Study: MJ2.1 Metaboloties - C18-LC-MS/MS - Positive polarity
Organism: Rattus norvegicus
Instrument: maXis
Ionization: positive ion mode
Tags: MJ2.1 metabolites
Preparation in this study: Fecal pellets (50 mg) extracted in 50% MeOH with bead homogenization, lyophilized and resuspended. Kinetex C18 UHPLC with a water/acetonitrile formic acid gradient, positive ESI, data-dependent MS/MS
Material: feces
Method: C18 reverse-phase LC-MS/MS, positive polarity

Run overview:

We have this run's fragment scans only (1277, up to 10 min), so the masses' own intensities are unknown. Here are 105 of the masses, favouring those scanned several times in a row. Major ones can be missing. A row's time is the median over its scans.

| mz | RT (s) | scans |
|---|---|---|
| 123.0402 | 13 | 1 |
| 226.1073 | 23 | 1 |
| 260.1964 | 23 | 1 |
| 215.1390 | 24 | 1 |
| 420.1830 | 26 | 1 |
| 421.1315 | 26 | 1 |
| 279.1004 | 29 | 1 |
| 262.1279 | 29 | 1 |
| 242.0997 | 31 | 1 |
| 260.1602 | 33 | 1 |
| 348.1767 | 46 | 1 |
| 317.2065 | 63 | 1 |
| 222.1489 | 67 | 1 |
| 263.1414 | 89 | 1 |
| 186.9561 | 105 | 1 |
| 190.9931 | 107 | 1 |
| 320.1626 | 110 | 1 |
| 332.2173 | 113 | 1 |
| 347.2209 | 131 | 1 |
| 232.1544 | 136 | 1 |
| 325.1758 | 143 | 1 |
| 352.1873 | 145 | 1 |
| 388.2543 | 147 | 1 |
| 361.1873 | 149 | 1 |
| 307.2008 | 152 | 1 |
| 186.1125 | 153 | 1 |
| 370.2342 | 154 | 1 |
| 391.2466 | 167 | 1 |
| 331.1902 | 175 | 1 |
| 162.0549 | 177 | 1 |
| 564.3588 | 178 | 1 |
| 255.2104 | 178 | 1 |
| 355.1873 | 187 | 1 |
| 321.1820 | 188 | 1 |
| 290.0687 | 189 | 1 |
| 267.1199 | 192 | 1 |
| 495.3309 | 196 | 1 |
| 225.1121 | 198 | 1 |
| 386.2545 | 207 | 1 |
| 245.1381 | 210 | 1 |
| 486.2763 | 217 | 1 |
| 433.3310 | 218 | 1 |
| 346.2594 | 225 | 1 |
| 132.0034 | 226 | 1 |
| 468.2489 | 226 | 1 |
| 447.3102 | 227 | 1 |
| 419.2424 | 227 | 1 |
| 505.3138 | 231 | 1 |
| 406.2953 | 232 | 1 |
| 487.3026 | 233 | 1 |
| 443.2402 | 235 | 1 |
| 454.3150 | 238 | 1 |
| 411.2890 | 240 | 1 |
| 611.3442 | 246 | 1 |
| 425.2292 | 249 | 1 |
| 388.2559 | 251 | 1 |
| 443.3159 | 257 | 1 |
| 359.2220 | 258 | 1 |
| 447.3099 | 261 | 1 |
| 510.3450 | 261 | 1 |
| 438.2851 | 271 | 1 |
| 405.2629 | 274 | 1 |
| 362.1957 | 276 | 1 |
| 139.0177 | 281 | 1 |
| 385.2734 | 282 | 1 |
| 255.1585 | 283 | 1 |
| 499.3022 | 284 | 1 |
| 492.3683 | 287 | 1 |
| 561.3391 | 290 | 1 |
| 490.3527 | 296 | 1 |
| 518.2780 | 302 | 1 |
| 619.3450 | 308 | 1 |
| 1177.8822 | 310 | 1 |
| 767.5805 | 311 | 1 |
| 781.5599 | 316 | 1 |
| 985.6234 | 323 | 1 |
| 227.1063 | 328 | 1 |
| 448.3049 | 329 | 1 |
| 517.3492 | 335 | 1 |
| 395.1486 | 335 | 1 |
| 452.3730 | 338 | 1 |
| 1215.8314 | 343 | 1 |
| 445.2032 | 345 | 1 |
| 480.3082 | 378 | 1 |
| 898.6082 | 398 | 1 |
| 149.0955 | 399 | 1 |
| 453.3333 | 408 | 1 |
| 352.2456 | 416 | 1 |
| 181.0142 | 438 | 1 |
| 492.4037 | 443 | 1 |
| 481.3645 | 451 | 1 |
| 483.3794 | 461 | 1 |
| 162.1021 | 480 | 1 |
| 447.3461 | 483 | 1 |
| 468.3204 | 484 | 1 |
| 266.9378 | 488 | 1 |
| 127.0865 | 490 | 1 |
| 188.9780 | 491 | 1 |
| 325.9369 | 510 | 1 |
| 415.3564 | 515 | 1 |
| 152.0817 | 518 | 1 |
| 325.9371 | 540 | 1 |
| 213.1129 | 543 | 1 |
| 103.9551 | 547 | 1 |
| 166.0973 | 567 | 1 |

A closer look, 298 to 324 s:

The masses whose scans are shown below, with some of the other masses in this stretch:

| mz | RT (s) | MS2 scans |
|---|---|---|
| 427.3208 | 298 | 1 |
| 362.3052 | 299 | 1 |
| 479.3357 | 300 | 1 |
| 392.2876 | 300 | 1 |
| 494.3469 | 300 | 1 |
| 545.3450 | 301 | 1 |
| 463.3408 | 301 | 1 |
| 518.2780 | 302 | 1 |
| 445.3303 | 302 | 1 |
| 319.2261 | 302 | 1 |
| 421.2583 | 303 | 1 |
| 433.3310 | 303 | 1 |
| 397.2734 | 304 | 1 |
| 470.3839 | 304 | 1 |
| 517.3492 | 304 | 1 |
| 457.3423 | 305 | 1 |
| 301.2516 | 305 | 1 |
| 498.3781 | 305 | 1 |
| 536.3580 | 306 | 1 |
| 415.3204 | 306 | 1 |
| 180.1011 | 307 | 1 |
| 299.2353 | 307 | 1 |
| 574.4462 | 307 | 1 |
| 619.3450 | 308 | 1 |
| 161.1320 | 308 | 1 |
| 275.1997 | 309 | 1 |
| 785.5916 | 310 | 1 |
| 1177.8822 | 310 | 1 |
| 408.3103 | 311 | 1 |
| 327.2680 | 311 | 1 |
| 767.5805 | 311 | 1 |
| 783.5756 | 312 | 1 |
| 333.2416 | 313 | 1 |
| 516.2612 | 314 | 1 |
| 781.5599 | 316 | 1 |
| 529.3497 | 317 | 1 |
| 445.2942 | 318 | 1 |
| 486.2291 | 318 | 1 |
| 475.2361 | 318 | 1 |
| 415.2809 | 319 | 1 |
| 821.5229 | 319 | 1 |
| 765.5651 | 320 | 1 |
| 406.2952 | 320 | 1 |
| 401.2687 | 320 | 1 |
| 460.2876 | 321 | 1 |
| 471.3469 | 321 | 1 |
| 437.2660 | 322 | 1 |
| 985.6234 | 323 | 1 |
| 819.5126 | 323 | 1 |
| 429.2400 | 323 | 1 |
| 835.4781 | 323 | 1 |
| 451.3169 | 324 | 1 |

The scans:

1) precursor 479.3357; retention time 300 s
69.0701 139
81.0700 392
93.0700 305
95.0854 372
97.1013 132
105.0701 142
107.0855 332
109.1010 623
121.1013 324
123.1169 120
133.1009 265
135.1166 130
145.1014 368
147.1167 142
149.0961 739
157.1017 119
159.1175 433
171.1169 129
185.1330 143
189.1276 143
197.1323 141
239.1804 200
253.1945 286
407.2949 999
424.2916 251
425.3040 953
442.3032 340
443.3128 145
C28H47O6+; most likely C28H46O6 as [M+H]+. No structure assigned. Estimated probability 0.83. Likely class: Steroids and steroid derivatives.
Peak formulas, by exact mass:
  m/z 425.3040 C28H41O3+ (loss of 3 H2O)
  m/z 407.2949 C28H39O2+
  m/z 253.1945 C19H25+
  m/z 239.1804 C18H23+
  m/z 197.1323 C15H17+
  m/z 189.1276 C13H17O+
  m/z 185.1330 C14H17+
  m/z 171.1169 C13H15+
  m/z 159.1175 C12H15+
  m/z 157.1017 C12H13+
  m/z 149.0961 C10H13O+
  m/z 147.1167 C11H15+
  m/z 145.1014 C11H13+
  m/z 135.1166 C10H15+
  m/z 133.1009 C10H13+
  m/z 123.1169 C9H15+
  m/z 121.1013 C9H13+
  m/z 109.1010 C8H13+
  m/z 107.0855 C8H11+
  m/z 105.0701 C8H9+
  m/z 97.1013 C7H13+
  m/z 95.0854 C7H11+
  m/z 93.0700 C7H9+
  m/z 81.0700 C6H9+
  m/z 69.0701 C5H9+

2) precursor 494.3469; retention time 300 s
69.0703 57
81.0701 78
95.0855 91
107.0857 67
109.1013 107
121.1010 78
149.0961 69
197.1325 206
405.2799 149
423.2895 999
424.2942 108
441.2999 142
C28H48NO6+; most likely C28H44O6 as [M+NH4]+. No structure assigned. Estimated probability 0.93.
Peak formulas, by exact mass:
  m/z 441.2999 C28H41O4+ (loss of 2 H2O + NH3)
  m/z 423.2895 C28H39O3+
  m/z 405.2799 C28H37O2+
  m/z 197.1325 C15H17+
  m/z 149.0961 C10H13O+
  m/z 121.1010 C9H13+
  m/z 109.1013 C8H13+
  m/z 107.0857 C8H11+
  m/z 95.0855 C7H11+
  m/z 81.0701 C6H9+
  m/z 69.0703 C5H9+

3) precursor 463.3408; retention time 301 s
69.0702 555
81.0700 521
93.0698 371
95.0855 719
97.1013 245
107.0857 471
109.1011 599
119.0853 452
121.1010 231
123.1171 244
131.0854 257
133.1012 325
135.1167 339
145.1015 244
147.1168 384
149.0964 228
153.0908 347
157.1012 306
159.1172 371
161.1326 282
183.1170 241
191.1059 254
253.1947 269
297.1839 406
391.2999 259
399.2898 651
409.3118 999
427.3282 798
Composition C28H47O5+; not identified further. Estimated probability 0.97.
Peak formulas, by exact mass:
  m/z 409.3118 C28H41O2+ (loss of 3 H2O)
  m/z 399.2898 C26H39O3+
  m/z 391.2999 C28H39O+
  m/z 253.1947 C19H25+
  m/z 191.1059 C12H15O2+
  m/z 183.1170 C14H15+
  m/z 161.1326 C12H17+
  m/z 159.1172 C12H15+
  m/z 157.1012 C12H13+
  m/z 153.0908 C9H13O2+
  m/z 149.0964 C10H13O+
  m/z 147.1168 C11H15+
  m/z 145.1015 C11H13+
  m/z 135.1167 C10H15+
  m/z 133.1012 C10H13+
  m/z 131.0854 C10H11+
  m/z 123.1171 C9H15+
  m/z 121.1010 C9H13+
  m/z 119.0853 C9H11+
  m/z 109.1011 C8H13+
  m/z 107.0857 C8H11+
  m/z 97.1013 C7H13+
  m/z 95.0855 C7H11+
  m/z 93.0698 C7H9+
  m/z 81.0700 C6H9+
  m/z 69.0702 C5H9+

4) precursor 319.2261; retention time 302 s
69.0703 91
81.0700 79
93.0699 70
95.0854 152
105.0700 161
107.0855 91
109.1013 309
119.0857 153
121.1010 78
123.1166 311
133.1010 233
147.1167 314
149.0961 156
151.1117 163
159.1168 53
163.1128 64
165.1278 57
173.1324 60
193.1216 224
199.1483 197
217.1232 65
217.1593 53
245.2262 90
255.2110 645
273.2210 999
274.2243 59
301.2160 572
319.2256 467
Composition C20H31O3+; not identified further. Estimated probability 1.00. Likely class: Prenol lipids.
Peak formulas, by exact mass:
  m/z 319.2256 C20H31O3+ precursor
  m/z 301.2160 C20H29O2+ (loss of H2O)
  m/z 273.2210 C19H29O+ (loss of CH2O2)
  m/z 255.2110 C19H27+ (loss of CH2O2 + H2O)
  m/z 245.2262 C18H29+ (loss of C2H2O3)
  m/z 217.1593 C15H21O+
  m/z 217.1232 C14H17O2+
  m/z 199.1483 C15H19+
  m/z 193.1216 C12H17O2+
  m/z 173.1324 C13H17+
  m/z 165.1278 C11H17O+
  m/z 159.1168 C12H15+
  m/z 151.1117 C10H15O+
  m/z 149.0961 C10H13O+
  m/z 147.1167 C11H15+
  m/z 133.1010 C10H13+
  m/z 123.1166 C9H15+
  m/z 121.1010 C9H13+
  m/z 119.0857 C9H11+
  m/z 109.1013 C8H13+
  m/z 107.0855 C8H11+
  m/z 105.0700 C8H9+
  m/z 95.0854 C7H11+
  m/z 93.0699 C7H9+
  m/z 81.0700 C6H9+
  m/z 69.0703 C5H9+

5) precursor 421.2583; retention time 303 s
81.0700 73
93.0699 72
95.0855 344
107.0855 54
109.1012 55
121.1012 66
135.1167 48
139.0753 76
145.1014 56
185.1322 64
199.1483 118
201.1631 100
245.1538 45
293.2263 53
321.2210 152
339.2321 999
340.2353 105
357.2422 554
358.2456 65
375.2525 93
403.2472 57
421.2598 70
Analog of Digitoxigenin (CC12CCC(O)CC1CCC1C2CCC2(C)C(C3=CC(=O)OC3)CCC12O); mass difference +46.0055, +CH2O2. So [M+H]+ of C24H36O6. Treat the relationship as a lead only.
Peak formulas, by exact mass:
  m/z 421.2598 C24H37O6+ precursor
  m/z 403.2472 C24H35O5+ (loss of H2O)
  m/z 375.2525 C23H35O4+ (loss of CH2O2)
  m/z 357.2422 C23H33O3+ (loss of CH2O2 + H2O)
  m/z 339.2321 C23H31O2+
  m/z 321.2210 C23H29O+
  m/z 293.2263 C22H29+
  m/z 245.1538 C16H21O2+
  m/z 201.1631 C15H21+
  m/z 199.1483 C15H19+
  m/z 185.1322 C14H17+
  m/z 145.1014 C11H13+
  m/z 139.0753 C8H11O2+
  m/z 135.1167 C10H15+
  m/z 121.1012 C9H13+
  m/z 109.1012 C8H13+
  m/z 107.0855 C8H11+
  m/z 95.0855 C7H11+
  m/z 93.0699 C7H9+
  m/z 81.0700 C6H9+

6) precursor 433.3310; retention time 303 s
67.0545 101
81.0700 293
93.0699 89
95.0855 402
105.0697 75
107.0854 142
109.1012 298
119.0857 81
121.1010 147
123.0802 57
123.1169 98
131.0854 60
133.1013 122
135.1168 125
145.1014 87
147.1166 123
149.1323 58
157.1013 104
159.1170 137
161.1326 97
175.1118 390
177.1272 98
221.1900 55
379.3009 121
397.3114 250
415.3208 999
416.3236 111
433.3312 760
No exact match. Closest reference: cholestan-6-oxo-3,5-diol (LMST01010126), CC(C)CCCC(C)C1CCC2C3CC(=O)C4(O)CC(O)CCC4(C)C3CCC12C ([M+H-H2O]+ 401.3414), shifted by +31.9898 (+O2). Ion formula C27H45O4+. Likely change: two more oxygens. The scaffold is a hypothesis.
Peak formulas, by exact mass:
  m/z 433.3312 C27H45O4+ precursor
  m/z 415.3208 C27H43O3+ (loss of H2O)
  m/z 397.3114 C27H41O2+ (loss of 2 H2O)
  m/z 175.1118 C12H15O+
  m/z 161.1326 C12H17+
  m/z 159.1170 C12H15+
  m/z 157.1013 C12H13+
  m/z 149.1323 C11H17+
  m/z 147.1166 C11H15+
  m/z 145.1014 C11H13+
  m/z 135.1168 C10H15+
  m/z 133.1013 C10H13+
  m/z 131.0854 C10H11+
  m/z 123.1169 C9H15+
  m/z 121.1010 C9H13+
  m/z 119.0857 C9H11+
  m/z 109.1012 C8H13+
  m/z 107.0854 C8H11+
  m/z 105.0697 C8H9+
  m/z 95.0855 C7H11+
  m/z 93.0699 C7H9+
  m/z 81.0700 C6H9+
  m/z 67.0545 C5H7+

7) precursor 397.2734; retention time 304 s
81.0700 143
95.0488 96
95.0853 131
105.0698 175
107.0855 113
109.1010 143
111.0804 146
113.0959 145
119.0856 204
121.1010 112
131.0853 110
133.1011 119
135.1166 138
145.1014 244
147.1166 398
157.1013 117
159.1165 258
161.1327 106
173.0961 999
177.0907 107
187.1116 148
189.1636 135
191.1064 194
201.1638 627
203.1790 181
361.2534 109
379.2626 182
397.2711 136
Composition C26H37O3+; not identified further. Estimated probability 0.99.
Peak formulas, by exact mass:
  m/z 397.2711 C26H37O3+ precursor
  m/z 379.2626 C26H35O2+ (loss of H2O)
  m/z 361.2534 C26H33O+ (loss of 2 H2O)
  m/z 203.1790 C15H23+
  m/z 201.1638 C15H21+
  m/z 191.1064 C12H15O2+
  m/z 189.1636 C14H21+
  m/z 187.1116 C13H15O+
  m/z 177.0907 C11H13O2+
  m/z 173.0961 C12H13O+
  m/z 161.1327 C12H17+
  m/z 159.1165 C12H15+
  m/z 157.1013 C12H13+
  m/z 147.1166 C11H15+
  m/z 145.1014 C11H13+
  m/z 135.1166 C10H15+
  m/z 133.1011 C10H13+
  m/z 131.0853 C10H11+
  m/z 121.1010 C9H13+
  m/z 119.0856 C9H11+
  m/z 113.0959 C7H13O+
  m/z 111.0804 C7H11O+
  m/z 109.1010 C8H13+
  m/z 107.0855 C8H11+
  m/z 105.0698 C8H9+
  m/z 95.0853 C7H11+
  m/z 95.0488 C6H7O+
  m/z 81.0700 C6H9+

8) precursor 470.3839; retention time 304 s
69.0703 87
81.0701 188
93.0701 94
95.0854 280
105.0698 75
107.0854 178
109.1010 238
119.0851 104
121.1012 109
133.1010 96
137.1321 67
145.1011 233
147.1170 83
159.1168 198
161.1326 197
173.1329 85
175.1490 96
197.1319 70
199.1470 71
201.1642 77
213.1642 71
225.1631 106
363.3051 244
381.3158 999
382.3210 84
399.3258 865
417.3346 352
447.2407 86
C27H52NO5+; most likely C27H48O5 as [M+NH4]+. No structure assigned. Estimated probability 0.98. Likely class: Steroids and steroid derivatives.
Ranked candidates for C27H48O5 [M+NH4]+:
  5beta-Bufol, CC(CCCC(C)(O)CO)C1CCC2C3C(O)CC4CC(O)CCC4(C)C3CC(O)C12C (0.09)
  5alpha-cholestan-3beta,6alpha,8beta,15alpha,24S-triol, CC(C)C(O)CCC(C)C1CC(O)C2C1(C)CCC1C3(C)CCC(O)CC3C(O)CC12O (0.06)
  none of these (0.85)
Peak formulas, by exact mass:
  m/z 417.3346 C27H45O3+ (loss of 2 H2O + NH3)
  m/z 399.3258 C27H43O2+
  m/z 381.3158 C27H41O+
  m/z 225.1631 C17H21+
  m/z 213.1642 C16H21+
  m/z 201.1642 C15H21+
  m/z 197.1319 C15H17+
  m/z 175.1490 C13H19+
  m/z 173.1329 C13H17+
  m/z 161.1326 C12H17+
  m/z 159.1168 C12H15+
  m/z 147.1170 C11H15+
  m/z 145.1011 C11H13+
  m/z 137.1321 C10H17+
  m/z 133.1010 C10H13+
  m/z 121.1012 C9H13+
  m/z 119.0851 C9H11+
  m/z 109.1010 C8H13+
  m/z 107.0854 C8H11+
  m/z 105.0698 C8H9+
  m/z 95.0854 C7H11+
  m/z 93.0701 C7H9+
  m/z 81.0701 C6H9+
  m/z 69.0703 C5H9+

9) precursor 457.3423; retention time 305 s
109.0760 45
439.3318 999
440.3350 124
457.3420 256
C28H45N2O3+; most likely C28H44N2O3 as [M+H]+. No structure assigned. Estimated probability 0.91.
Peak formulas, by exact mass:
  m/z 457.3420 C28H45N2O3+ precursor
  m/z 439.3318 C28H43N2O2+ (loss of H2O)
  m/z 109.0760 C6H9N2+

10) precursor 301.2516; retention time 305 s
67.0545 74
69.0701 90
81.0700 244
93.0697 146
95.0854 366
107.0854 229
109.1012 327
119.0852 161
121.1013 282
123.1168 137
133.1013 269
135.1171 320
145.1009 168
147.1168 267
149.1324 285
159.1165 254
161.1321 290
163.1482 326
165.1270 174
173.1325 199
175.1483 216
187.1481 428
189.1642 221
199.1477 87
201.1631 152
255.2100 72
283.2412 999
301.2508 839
Composition C21H33O+; not identified further. Estimated probability 1.00. Likely class: Steroids and steroid derivatives.
Peak formulas, by exact mass:
  m/z 301.2508 C21H33O+ precursor
  m/z 283.2412 C21H31+ (loss of H2O)
  m/z 255.2100 C19H27+ (loss of C2H6O)
  m/z 201.1631 C15H21+
  m/z 199.1477 C15H19+
  m/z 189.1642 C14H21+
  m/z 187.1481 C14H19+
  m/z 175.1483 C13H19+
  m/z 173.1325 C13H17+
  m/z 165.1270 C11H17O+
  m/z 163.1482 C12H19+
  m/z 161.1321 C12H17+
  m/z 159.1165 C12H15+
  m/z 149.1324 C11H17+
  m/z 147.1168 C11H15+
  m/z 145.1009 C11H13+
  m/z 135.1171 C10H15+
  m/z 133.1013 C10H13+
  m/z 123.1168 C9H15+
  m/z 121.1013 C9H13+
  m/z 119.0852 C9H11+
  m/z 109.1012 C8H13+
  m/z 107.0854 C8H11+
  m/z 95.0854 C7H11+
  m/z 93.0697 C7H9+
  m/z 81.0700 C6H9+
  m/z 69.0701 C5H9+
  m/z 67.0545 C5H7+

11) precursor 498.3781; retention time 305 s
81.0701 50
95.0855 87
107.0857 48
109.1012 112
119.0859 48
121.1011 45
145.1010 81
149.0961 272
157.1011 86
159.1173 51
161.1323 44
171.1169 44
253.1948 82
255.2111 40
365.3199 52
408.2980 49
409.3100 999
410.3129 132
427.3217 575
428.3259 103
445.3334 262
C28H52NO6+; most likely C28H48O6 as [M+NH4]+. No structure assigned. Estimated probability 0.97.
Ranked candidates for C28H48O6 [M+NH4]+:
  CC(C)C(CCC(C)C1CCC2C3C(O)CC4CC(O)C(O)CC4(C)C3CC(O)C12C)C(=O)O (0.06)
  CC(CCC(C)(O)C(C)C(=O)O)C1CCC2C3C(O)CC4CC(O)CCC4(C)C3CC(O)C12C (0.04)
  none of these (0.90)
Peak formulas, by exact mass:
  m/z 427.3217 C28H43O3+
  m/z 409.3100 C28H41O2+
  m/z 365.3199 C27H41+
  m/z 255.2111 C19H27+
  m/z 253.1948 C19H25+
  m/z 171.1169 C13H15+
  m/z 161.1323 C12H17+
  m/z 159.1173 C12H15+
  m/z 157.1011 C12H13+
  m/z 149.0961 C10H13O+
  m/z 145.1010 C11H13+
  m/z 121.1011 C9H13+
  m/z 119.0859 C9H11+
  m/z 109.1012 C8H13+
  m/z 107.0857 C8H11+
  m/z 95.0855 C7H11+
  m/z 81.0701 C6H9+

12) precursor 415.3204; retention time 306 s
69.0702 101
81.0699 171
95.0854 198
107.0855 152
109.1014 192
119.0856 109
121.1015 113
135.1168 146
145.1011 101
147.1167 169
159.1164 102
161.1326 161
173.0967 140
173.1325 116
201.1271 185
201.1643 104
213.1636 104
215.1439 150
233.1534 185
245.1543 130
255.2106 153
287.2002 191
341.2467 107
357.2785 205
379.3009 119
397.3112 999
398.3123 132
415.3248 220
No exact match. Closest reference: zymosterone, CC(C)=CCCC(C)C1CCC2C3=C(CCC21C)C1(C)CCC(=O)CC1CC3 ([M+H]+ 383.3308), shifted by +31.9898 (+O2). That gives C27H42O3 ([M+H]+). The scaffold is a hypothesis.
Peak formulas, by exact mass:
  m/z 415.3248 C27H43O3+ precursor
  m/z 397.3112 C27H41O2+ (loss of H2O)
  m/z 357.2785 C24H37O2+ (loss of C3H6O)
  m/z 341.2467 C23H33O2+ (loss of C4H10O)
  m/z 287.2002 C19H27O2+
  m/z 255.2106 C19H27+
  m/z 245.1543 C16H21O2+
  m/z 233.1534 C15H21O2+
  m/z 213.1636 C16H21+
  m/z 201.1643 C15H21+
  m/z 173.1325 C13H17+
  m/z 161.1326 C12H17+
  m/z 159.1164 C12H15+
  m/z 147.1167 C11H15+
  m/z 145.1011 C11H13+
  m/z 135.1168 C10H15+
  m/z 121.1015 C9H13+
  m/z 119.0856 C9H11+
  m/z 109.1014 C8H13+
  m/z 107.0855 C8H11+
  m/z 95.0854 C7H11+
  m/z 81.0699 C6H9+
  m/z 69.0702 C5H9+

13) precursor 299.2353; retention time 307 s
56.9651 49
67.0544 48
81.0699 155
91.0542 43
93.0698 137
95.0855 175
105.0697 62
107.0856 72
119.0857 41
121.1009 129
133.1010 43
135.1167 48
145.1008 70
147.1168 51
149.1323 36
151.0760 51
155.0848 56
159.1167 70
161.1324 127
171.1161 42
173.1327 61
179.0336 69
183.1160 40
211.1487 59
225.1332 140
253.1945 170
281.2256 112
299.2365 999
Best ion formula, uncertain: C21H31O+. Estimated probability 0.80.
Peak formulas, by exact mass:
  m/z 299.2365 C21H31O+ precursor
  m/z 281.2256 C21H29+ (loss of H2O)
  m/z 253.1945 C19H25+ (loss of C2H6O)
  m/z 211.1487 C16H19+ (loss of C5H12O)
  m/z 183.1160 C14H15+
  m/z 173.1327 C13H17+
  m/z 171.1161 C13H15+
  m/z 161.1324 C12H17+
  m/z 159.1167 C12H15+
  m/z 155.0848 C12H11+
  m/z 149.1323 C11H17+
  m/z 147.1168 C11H15+
  m/z 145.1008 C11H13+
  m/z 135.1167 C10H15+
  m/z 133.1010 C10H13+
  m/z 121.1009 C9H13+
  m/z 119.0857 C9H11+
  m/z 107.0856 C8H11+
  m/z 105.0697 C8H9+
  m/z 95.0855 C7H11+
  m/z 93.0698 C7H9+
  m/z 91.0542 C7H7+
  m/z 81.0699 C6H9+
  m/z 67.0544 C5H7+

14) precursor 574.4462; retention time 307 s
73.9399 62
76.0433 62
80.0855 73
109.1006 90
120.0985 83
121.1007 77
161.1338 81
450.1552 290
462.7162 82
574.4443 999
Fragments with one fitting formula: 121.1007 C9H13+, 109.1006 C8H13+. No confident formula. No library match.

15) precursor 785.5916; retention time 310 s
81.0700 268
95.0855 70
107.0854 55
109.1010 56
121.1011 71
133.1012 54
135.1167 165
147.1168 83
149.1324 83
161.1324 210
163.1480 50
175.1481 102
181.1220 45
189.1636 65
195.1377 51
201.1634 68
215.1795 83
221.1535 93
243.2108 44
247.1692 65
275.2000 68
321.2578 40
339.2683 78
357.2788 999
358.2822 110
Composition C48H81O8+; not identified further. Estimated probability 1.00. Likely class: Steroids and steroid derivatives.
Peak formulas, by exact mass:
  m/z 357.2788 C24H37O2+
  m/z 339.2683 C24H35O+
  m/z 321.2578 C24H33+
  m/z 275.2000 C18H27O2+
  m/z 247.1692 C16H23O2+
  m/z 243.2108 C18H27+
  m/z 221.1535 C14H21O2+
  m/z 215.1795 C16H23+
  m/z 201.1634 C15H21+
  m/z 195.1377 C12H19O2+
  m/z 189.1636 C14H21+
  m/z 181.1220 C11H17O2+
  m/z 175.1481 C13H19+
  m/z 163.1480 C12H19+
  m/z 161.1324 C12H17+
  m/z 149.1324 C11H17+
  m/z 147.1168 C11H15+
  m/z 135.1167 C10H15+
  m/z 133.1012 C10H13+
  m/z 121.1011 C9H13+
  m/z 109.1010 C8H13+
  m/z 107.0854 C8H11+
  m/z 95.0855 C7H11+
  m/z 81.0700 C6H9+

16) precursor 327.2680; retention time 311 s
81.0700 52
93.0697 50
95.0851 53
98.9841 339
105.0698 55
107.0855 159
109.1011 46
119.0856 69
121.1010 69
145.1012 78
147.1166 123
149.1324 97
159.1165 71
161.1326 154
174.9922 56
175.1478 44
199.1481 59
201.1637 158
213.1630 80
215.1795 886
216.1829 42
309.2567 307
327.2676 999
Composition C23H35O+; not identified further. Estimated probability 1.00. Likely class: Steroids and steroid derivatives.
Ranked candidates for C23H34O [M+H]+:
  C=C1C=CCC23CCC4C(CCC5CC(O)CCC54C)C2CCC13 (0.07)
  C#CC(C)C1CCC2C3CC=C4CC(O)CCC4(C)C3CCC12C (0.06)
  CC1CC(O)CC2CCC3=C4CCC5CCCCC5C4=CCC3C12 (0.03)
  none of these (0.84)
Peak formulas, by exact mass:
  m/z 327.2676 C23H35O+ precursor
  m/z 309.2567 C23H33+ (loss of H2O)
  m/z 215.1795 C16H23+
  m/z 213.1630 C16H21+
  m/z 201.1637 C15H21+
  m/z 199.1481 C15H19+
  m/z 175.1478 C13H19+
  m/z 161.1326 C12H17+
  m/z 159.1165 C12H15+
  m/z 149.1324 C11H17+
  m/z 147.1166 C11H15+
  m/z 145.1012 C11H13+
  m/z 121.1010 C9H13+
  m/z 119.0856 C9H11+
  m/z 109.1011 C8H13+
  m/z 107.0855 C8H11+
  m/z 105.0698 C8H9+
  m/z 95.0851 C7H11+
  m/z 93.0697 C7H9+
  m/z 81.0700 C6H9+

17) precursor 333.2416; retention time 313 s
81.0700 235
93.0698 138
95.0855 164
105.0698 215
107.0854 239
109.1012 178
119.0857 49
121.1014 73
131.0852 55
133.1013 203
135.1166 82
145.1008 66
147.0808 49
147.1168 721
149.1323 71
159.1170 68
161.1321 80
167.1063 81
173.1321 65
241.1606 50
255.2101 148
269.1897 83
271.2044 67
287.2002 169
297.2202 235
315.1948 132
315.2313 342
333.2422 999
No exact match. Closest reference: Deoxycholic acid, CC(CCC(=O)O)C1CCC2C3CCC4CC(O)CCC4(C)C3CC(O)C12C ([M+H-H2O]+ 375.2894), shifted by -42.0470 (-C3H6). That gives C21H33O3+. The formula is firmer than the structure.
Peak formulas, by exact mass:
  m/z 333.2422 C21H33O3+ precursor
  m/z 315.2313 C21H31O2+ (loss of H2O)
  m/z 297.2202 C21H29O+ (loss of 2 H2O)
  m/z 173.1321 C13H17+
  m/z 161.1321 C12H17+
  m/z 159.1170 C12H15+
  m/z 149.1323 C11H17+
  m/z 147.1168 C11H15+
  m/z 145.1008 C11H13+
  m/z 135.1166 C10H15+
  m/z 133.1013 C10H13+
  m/z 131.0852 C10H11+
  m/z 121.1014 C9H13+
  m/z 119.0857 C9H11+
  m/z 109.1012 C8H13+
  m/z 107.0854 C8H11+
  m/z 105.0698 C8H9+
  m/z 95.0855 C7H11+
  m/z 93.0698 C7H9+
  m/z 81.0700 C6H9+

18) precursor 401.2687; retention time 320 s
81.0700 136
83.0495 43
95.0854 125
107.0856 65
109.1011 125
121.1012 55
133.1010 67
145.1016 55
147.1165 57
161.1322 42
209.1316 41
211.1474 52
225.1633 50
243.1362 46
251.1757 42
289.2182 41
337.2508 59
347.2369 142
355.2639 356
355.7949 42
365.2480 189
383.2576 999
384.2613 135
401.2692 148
Composition C25H37O4+; not identified further. Estimated probability 0.99.
Peak formulas, by exact mass:
  m/z 401.2692 C25H37O4+ precursor
  m/z 383.2576 C25H35O3+ (loss of H2O)
  m/z 365.2480 C25H33O2+ (loss of 2 H2O)
  m/z 355.2639 C24H35O2+ (loss of CH2O2)
  m/z 347.2369 C25H31O+ (loss of 3 H2O)
  m/z 225.1633 C17H21+
  m/z 211.1474 C16H19+
  m/z 209.1316 C16H17+
  m/z 161.1322 C12H17+
  m/z 147.1165 C11H15+
  m/z 145.1016 C11H13+
  m/z 133.1010 C10H13+
  m/z 121.1012 C9H13+
  m/z 109.1011 C8H13+
  m/z 107.0856 C8H11+
  m/z 95.0854 C7H11+
  m/z 83.0495 C5H7O+
  m/z 81.0700 C6H9+

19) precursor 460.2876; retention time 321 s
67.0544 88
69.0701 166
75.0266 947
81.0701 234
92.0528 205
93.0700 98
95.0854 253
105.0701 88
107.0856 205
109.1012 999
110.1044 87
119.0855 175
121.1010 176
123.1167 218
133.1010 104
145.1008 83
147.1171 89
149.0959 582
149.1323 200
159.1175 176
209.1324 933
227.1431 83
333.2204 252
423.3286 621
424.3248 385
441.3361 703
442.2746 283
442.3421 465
Ranked ion formulas (unconfirmed): C27H42NO3S+ 0.57. Under C27H42NO3S+: peaks explained: 333.2204 C24H29O+, 227.1431 C16H19O+, 209.1324 C16H17+, 159.1175 C12H15+, 149.1323 C11H17+, 149.0959 C10H13O+, 147.1171 C11H15+, 145.1008 C11H13+, 133.1010 C10H13+, 123.1167 C9H15+, 121.1010 C9H13+, 119.0855 C9H11+, 109.1012 C8H13+, 107.0856 C8H11+, 105.0701 C8H9+, 95.0854 C7H11+, 93.0700 C7H9+, 92.0528 C3H10NS+, 81.0701 C6H9+, 75.0266 C3H7S+, 69.0701 C5H9+, 67.0544 C5H7+. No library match.

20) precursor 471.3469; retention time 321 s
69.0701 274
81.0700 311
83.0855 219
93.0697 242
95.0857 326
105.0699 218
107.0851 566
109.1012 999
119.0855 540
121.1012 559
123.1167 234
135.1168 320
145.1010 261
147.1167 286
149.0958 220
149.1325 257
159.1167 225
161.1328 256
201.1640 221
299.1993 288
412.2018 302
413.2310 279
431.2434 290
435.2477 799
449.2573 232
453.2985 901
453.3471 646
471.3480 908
Fragments with one fitting formula: 161.1328 C12H17+, 159.1167 C12H15+, 149.1325 C11H17+, 147.1167 C11H15+, 145.1010 C11H13+, 135.1168 C10H15+, 123.1167 C9H15+, 121.1012 C9H13+, 119.0855 C9H11+, 109.1012 C8H13+, 107.0851 C8H11+, 105.0699 C8H9+, 95.0857 C7H11+, 93.0697 C7H9+, 83.0855 C6H11+, 81.0700 C6H9+, 69.0701 C5H9+. No confident formula. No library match.

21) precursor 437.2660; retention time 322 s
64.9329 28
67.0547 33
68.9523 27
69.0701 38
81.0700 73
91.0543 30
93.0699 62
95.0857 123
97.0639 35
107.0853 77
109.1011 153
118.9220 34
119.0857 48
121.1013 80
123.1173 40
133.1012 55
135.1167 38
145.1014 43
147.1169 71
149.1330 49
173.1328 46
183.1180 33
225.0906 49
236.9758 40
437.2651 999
Ranked ion formulas (unconfirmed): C21H42O7P+ 0.58. If right, neutral C21H41O7P, [M+H]+. Under C21H42O7P+: fragments: 173.1328 C13H17+, 149.1330 C11H17+, 147.1169 C11H15+, 145.1014 C11H13+, 135.1167 C10H15+, 133.1012 C10H13+, 123.1173 C9H15+, 121.1013 C9H13+, 119.0857 C9H11+, 109.1011 C8H13+, 107.0853 C8H11+, 97.0639 C6H9O+, 95.0857 C7H11+, 93.0699 C7H9+, 91.0543 C7H7+, 81.0700 C6H9+, 69.0701 C5H9+, 67.0547 C5H7+. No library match.

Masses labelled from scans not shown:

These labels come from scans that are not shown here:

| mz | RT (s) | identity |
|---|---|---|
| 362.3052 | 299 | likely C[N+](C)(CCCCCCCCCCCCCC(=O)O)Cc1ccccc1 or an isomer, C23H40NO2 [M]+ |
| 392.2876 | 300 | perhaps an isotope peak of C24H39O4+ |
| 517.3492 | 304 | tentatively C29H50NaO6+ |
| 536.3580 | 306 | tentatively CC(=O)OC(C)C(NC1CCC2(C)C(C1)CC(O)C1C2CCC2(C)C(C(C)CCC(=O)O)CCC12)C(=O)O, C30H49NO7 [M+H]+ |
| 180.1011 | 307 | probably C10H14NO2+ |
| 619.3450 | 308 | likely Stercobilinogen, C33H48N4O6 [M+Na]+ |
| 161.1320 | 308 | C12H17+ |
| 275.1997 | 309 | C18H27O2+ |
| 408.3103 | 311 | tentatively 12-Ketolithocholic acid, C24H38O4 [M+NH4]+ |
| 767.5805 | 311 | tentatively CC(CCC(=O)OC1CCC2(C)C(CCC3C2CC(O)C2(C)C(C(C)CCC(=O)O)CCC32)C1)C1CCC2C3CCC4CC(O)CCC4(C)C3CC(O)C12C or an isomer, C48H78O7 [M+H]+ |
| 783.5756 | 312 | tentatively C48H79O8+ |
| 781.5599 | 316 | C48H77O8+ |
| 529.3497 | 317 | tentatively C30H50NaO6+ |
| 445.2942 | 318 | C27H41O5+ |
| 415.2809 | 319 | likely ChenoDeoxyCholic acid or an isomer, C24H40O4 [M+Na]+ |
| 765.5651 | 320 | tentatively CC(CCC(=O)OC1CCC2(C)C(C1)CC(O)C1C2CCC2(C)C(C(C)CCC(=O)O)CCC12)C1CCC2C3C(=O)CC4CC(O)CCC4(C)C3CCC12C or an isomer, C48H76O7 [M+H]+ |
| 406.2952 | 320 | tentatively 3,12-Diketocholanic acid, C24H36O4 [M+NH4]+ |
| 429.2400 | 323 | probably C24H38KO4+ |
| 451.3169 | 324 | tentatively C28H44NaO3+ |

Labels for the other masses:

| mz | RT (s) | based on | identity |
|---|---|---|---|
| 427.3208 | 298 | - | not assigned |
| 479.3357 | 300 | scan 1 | probably C28H46O6 [M+H]+ |
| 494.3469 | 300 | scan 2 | probably C28H44O6 [M+NH4]+ |
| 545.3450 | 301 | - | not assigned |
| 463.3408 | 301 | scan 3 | C28H47O5+ |
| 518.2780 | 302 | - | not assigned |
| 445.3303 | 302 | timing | probably [M+H-2H2O]+ of the molecule that gives 498.3781 (C28H48O6) |
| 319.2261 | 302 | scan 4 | C20H31O3+ |
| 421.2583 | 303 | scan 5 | probably C24H36O6 [M+H]+ |
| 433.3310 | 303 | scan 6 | C27H45O4+ |
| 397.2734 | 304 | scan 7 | C26H37O3+ |
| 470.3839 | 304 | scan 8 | probably C27H48O5 [M+NH4]+ |
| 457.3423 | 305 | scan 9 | probably C28H44N2O3 [M+H]+ |
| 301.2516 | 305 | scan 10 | C21H33O+ |
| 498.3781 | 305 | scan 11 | probably C28H48O6 [M+NH4]+ |
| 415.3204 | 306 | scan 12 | probably C27H42O3 [M+H]+ |
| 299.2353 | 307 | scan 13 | tentatively C21H31O+ |
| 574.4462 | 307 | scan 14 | not assigned |
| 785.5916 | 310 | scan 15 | C48H81O8+ |
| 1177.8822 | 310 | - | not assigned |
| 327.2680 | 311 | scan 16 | C23H35O+ |
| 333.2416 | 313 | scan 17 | C21H33O3+ |
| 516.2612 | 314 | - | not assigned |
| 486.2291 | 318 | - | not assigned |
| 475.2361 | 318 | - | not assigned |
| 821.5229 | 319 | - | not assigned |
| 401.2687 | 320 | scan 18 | C25H37O4+ |
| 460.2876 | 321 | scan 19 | not assigned |
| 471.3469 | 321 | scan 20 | not assigned |
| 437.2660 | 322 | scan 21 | not assigned |
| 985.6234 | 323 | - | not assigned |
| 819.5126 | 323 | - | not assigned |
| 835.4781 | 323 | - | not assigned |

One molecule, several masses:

- At 305 s, 2 masses probably come from one molecule, C28H48O6: 498.3781 [M+NH4]+ and 445.3303 [M+H-2H2O]+.